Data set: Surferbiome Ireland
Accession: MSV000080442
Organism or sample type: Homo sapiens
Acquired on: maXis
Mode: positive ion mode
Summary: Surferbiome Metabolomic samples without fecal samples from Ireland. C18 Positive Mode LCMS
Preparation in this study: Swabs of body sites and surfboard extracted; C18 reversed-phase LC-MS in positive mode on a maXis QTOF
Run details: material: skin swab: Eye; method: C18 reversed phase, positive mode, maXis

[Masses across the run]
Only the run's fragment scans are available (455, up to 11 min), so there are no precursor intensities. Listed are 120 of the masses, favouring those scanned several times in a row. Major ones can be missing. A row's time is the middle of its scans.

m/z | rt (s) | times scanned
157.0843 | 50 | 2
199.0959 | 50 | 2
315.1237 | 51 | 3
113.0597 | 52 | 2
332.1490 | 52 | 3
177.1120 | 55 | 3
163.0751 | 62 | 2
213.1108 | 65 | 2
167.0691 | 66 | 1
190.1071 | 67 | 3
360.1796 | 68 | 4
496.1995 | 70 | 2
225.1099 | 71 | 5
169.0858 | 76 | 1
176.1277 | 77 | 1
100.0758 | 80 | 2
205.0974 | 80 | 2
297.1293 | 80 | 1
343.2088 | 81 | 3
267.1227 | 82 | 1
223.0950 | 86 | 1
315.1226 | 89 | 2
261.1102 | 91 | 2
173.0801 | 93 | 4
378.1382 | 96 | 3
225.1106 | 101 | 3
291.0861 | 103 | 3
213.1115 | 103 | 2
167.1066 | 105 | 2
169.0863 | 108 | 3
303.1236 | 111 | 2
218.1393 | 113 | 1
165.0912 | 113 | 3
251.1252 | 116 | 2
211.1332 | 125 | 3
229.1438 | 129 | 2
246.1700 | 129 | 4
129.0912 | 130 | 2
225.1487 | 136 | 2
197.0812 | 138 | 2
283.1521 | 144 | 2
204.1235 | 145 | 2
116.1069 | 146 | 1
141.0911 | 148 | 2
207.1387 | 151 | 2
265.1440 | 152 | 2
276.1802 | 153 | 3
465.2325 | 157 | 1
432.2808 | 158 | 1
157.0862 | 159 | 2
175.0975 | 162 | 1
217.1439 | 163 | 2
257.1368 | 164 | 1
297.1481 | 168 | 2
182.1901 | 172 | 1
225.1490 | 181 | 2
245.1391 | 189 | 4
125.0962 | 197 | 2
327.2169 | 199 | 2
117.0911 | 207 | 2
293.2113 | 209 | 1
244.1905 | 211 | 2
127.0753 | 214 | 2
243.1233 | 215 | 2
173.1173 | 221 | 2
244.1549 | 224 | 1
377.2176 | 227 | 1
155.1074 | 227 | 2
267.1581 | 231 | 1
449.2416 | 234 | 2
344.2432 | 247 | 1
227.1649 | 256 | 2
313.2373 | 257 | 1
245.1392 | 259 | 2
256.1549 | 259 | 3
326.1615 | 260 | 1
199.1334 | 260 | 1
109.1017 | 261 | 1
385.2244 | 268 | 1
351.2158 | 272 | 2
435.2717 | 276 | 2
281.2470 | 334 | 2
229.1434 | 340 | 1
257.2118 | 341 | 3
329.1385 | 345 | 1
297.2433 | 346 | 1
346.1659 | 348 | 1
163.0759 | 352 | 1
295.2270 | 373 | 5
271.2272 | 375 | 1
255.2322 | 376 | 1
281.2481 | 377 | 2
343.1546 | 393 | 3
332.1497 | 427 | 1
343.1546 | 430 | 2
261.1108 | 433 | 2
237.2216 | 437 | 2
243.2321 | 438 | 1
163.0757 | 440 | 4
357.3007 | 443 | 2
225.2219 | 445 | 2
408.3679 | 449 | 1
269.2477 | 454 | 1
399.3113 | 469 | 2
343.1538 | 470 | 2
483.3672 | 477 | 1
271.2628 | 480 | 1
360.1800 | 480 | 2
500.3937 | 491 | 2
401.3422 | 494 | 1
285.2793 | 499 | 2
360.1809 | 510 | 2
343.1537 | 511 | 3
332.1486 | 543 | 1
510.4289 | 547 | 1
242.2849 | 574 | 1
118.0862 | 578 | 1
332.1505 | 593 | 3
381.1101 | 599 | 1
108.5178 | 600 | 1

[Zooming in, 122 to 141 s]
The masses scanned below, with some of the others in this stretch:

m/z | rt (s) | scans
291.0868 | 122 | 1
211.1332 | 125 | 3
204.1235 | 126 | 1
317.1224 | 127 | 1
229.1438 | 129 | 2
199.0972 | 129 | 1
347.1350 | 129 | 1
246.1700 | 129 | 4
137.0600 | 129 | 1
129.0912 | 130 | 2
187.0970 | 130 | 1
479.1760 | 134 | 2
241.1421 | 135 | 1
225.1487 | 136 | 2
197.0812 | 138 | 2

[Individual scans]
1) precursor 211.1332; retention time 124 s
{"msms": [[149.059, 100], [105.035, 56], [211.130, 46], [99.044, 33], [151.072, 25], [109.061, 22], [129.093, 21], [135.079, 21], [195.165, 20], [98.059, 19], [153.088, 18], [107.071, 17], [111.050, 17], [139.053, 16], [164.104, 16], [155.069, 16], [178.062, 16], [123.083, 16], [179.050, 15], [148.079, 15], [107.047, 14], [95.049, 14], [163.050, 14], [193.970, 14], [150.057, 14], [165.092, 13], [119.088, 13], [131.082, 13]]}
The ion is C12H19O3+. Much of the strong signal is not assigned to this ion.

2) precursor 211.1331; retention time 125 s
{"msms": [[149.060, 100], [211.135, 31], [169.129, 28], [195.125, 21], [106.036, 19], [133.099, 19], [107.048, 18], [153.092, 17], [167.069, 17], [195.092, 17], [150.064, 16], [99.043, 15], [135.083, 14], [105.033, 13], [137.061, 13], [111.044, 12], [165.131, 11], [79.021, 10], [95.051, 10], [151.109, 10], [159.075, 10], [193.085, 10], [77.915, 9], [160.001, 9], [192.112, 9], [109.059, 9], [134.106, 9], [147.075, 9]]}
The ion is C12H19O3+.

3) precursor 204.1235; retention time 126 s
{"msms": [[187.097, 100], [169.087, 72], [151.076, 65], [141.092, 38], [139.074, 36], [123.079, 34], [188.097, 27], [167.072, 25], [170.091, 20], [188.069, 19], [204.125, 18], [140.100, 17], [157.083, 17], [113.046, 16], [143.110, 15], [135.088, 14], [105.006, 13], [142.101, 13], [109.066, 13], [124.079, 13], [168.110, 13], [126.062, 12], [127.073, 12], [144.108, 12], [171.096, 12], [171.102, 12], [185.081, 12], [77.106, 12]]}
The ion is C9H18NO4+.

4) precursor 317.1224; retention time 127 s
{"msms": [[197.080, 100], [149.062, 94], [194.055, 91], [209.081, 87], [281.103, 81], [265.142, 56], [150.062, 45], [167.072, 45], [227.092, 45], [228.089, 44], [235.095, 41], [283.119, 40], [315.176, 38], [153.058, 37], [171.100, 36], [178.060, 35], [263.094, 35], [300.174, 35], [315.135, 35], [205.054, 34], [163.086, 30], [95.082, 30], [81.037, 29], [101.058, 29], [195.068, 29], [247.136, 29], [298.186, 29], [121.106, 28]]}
Ion formula probably C14H21O8+. This spectrum alone may not be enough to confirm it. Much of the strong signal is not assigned to this ion.

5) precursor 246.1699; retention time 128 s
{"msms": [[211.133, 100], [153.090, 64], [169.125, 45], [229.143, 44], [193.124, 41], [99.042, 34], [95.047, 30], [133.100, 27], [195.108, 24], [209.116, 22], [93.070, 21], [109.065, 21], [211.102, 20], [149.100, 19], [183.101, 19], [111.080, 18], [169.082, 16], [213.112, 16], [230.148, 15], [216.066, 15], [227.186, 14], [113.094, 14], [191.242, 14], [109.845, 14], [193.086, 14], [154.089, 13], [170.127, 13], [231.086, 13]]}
The ion is C12H24NO4+. Much of the strong signal is not assigned to this ion.

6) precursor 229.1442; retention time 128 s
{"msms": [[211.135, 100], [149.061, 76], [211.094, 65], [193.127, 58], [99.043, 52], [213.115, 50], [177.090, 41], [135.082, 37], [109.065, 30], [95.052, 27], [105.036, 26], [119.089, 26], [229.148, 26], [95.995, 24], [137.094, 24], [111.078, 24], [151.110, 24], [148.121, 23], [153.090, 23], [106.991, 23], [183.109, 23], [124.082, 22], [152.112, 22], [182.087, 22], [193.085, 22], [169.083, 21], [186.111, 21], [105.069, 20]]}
Ion formula probably C12H21O4+. Much of the strong signal is not assigned to this ion.

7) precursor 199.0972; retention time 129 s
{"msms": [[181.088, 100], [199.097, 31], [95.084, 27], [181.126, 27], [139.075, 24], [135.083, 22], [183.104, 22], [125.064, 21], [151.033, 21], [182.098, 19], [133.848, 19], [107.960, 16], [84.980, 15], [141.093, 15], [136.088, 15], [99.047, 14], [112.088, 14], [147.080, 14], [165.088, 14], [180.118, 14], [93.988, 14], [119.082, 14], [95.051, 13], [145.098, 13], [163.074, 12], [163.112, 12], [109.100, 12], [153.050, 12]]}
The ion is C10H15O4+. Much of the strong signal is not assigned to this ion.

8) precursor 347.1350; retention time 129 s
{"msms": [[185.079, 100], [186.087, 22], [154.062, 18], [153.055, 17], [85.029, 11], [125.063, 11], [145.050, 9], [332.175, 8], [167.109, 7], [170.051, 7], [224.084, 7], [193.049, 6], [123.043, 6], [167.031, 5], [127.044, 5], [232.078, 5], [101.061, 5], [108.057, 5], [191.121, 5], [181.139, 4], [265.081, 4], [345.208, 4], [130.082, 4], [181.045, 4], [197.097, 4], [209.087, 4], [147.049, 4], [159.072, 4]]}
C15H23O9+; most likely C15H22O9 as [M+H]+. No structure assigned.

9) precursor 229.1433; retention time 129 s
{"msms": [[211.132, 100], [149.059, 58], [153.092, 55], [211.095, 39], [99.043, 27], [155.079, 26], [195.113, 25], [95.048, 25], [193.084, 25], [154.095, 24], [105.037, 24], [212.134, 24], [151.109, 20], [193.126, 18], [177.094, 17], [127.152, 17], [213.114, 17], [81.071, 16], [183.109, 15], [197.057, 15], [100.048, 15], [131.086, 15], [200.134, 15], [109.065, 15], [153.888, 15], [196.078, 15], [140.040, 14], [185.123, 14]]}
Ion formula probably C12H21O4+. Much of the strong signal is not assigned to this ion.

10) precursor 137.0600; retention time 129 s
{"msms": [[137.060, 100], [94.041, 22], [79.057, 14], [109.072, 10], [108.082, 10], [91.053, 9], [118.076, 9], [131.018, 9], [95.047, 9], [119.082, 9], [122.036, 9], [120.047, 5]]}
C8H9O2+; most likely C8H8O2 as [M+H]+. No structure assigned.

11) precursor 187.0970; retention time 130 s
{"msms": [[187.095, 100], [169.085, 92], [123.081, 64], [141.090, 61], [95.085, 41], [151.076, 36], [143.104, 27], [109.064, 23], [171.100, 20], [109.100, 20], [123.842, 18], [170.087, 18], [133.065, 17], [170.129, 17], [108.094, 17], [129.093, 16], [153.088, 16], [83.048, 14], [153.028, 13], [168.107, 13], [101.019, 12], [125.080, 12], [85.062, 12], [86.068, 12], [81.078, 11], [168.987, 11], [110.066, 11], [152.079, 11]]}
C9H15O4+; most likely C9H14O4 as [M+H]+. No structure assigned.

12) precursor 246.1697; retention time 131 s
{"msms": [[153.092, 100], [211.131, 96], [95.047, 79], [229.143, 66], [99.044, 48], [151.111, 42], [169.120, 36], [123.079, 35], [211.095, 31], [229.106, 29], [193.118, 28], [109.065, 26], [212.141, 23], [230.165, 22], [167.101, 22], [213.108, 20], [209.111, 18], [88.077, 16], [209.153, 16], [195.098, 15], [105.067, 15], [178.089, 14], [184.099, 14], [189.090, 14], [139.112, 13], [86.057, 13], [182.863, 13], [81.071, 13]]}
Ion formula probably C12H24NO4+.

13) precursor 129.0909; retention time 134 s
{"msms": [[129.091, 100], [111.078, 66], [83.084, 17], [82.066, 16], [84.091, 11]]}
C7H13O2+; most likely C7H12O2 as [M+H]+. No structure assigned.

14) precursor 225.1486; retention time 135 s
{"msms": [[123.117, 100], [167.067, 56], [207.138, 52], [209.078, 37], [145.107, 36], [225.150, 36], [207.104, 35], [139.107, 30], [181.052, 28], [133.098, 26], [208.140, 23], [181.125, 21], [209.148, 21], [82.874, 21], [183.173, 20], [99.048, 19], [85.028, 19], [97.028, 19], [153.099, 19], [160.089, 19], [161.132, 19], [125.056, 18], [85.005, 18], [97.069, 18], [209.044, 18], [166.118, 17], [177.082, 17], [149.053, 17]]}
The ion is C13H21O3+. Much of the strong signal is not assigned to this ion.

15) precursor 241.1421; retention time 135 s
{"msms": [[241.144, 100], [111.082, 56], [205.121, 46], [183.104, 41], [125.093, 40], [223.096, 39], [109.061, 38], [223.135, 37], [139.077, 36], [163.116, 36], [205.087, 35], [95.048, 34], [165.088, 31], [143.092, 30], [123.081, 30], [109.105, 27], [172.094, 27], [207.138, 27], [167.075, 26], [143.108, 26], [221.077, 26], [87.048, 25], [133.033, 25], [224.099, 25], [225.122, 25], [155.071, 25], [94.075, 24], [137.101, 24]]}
Ion formula probably C13H21O4+. This scan alone may not settle the call. Much of the strong signal is not assigned to this ion.

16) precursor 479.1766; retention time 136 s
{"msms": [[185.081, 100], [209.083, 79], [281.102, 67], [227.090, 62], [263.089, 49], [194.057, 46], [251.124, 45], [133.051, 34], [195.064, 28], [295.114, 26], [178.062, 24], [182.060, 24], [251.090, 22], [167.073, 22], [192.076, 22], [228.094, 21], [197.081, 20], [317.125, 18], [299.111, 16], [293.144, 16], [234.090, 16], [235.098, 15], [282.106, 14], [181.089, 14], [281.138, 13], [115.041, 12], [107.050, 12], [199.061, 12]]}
[M+H]+ of C20H30O13; probably Kelampayoside A, COc1cc(OC2OC(COC3OCC(O)(CO)C3O)C(O)C(O)C2O)cc(OC)c1OC or a near isomer.

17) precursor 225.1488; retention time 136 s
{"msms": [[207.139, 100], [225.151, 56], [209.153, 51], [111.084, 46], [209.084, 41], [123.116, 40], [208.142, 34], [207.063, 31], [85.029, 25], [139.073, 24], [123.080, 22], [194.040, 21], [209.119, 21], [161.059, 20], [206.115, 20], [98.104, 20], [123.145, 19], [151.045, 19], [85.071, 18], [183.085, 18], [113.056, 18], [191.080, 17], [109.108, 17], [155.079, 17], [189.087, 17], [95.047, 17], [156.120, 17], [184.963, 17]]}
By mass alone: 85.029 C4H5O2+.

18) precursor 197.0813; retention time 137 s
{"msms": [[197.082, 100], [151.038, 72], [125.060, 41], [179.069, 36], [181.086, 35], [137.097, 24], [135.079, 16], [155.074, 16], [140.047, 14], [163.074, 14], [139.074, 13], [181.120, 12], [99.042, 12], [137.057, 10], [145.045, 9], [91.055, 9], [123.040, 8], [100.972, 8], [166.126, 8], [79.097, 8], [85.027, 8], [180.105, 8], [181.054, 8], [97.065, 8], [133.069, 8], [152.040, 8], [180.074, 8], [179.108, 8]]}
C10H13O4+; most likely C10H12O4 as [M+H]+. No structure assigned.

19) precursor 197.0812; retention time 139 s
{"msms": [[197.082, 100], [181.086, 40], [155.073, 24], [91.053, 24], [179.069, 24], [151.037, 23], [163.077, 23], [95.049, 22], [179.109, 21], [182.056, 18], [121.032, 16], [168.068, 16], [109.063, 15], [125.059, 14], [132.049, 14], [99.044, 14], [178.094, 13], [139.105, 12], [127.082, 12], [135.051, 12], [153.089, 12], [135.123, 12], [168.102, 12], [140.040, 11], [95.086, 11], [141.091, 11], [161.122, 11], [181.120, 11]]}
Mass differences fit H2O to 179.069. By mass alone: 95.086 C7H11+.

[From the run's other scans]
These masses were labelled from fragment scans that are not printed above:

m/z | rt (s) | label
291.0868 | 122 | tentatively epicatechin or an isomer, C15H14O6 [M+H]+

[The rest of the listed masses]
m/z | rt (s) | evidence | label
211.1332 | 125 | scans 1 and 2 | probably C12H19O3+ (the spectrum may be mixed)
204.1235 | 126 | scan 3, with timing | probably [M+NH4]+ of the molecule that gives 187.0970 (C9H14O4)
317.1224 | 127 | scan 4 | tentatively C14H21O8+ (the spectrum may be mixed)
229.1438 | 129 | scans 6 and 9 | tentatively C12H21O4+ (the spectrum may be mixed)
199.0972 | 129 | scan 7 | probably C10H15O4+ (the spectrum may be mixed)
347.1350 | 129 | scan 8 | probably C15H22O9 [M+H]+
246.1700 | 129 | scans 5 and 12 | probably C12H24NO4+ (the spectrum may be mixed)
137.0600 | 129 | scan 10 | probably C8H8O2 [M+H]+
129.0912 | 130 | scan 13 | probably C7H12O2 [M+H]+
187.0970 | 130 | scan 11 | probably C9H14O4 [M+H]+
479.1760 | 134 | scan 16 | likely Kelampayoside A or an isomer, C20H30O13 [M+H]+
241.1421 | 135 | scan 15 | tentatively C13H21O4+ (the spectrum may be mixed)
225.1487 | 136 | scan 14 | probably C13H21O3+ (the spectrum may be mixed)
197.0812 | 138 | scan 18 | probably C10H12O4 [M+H]+

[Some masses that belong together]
- At 130 s, 2 masses probably come from one molecule, C9H14O4: 187.0970 [M+H]+ and 204.1235 [M+NH4]+.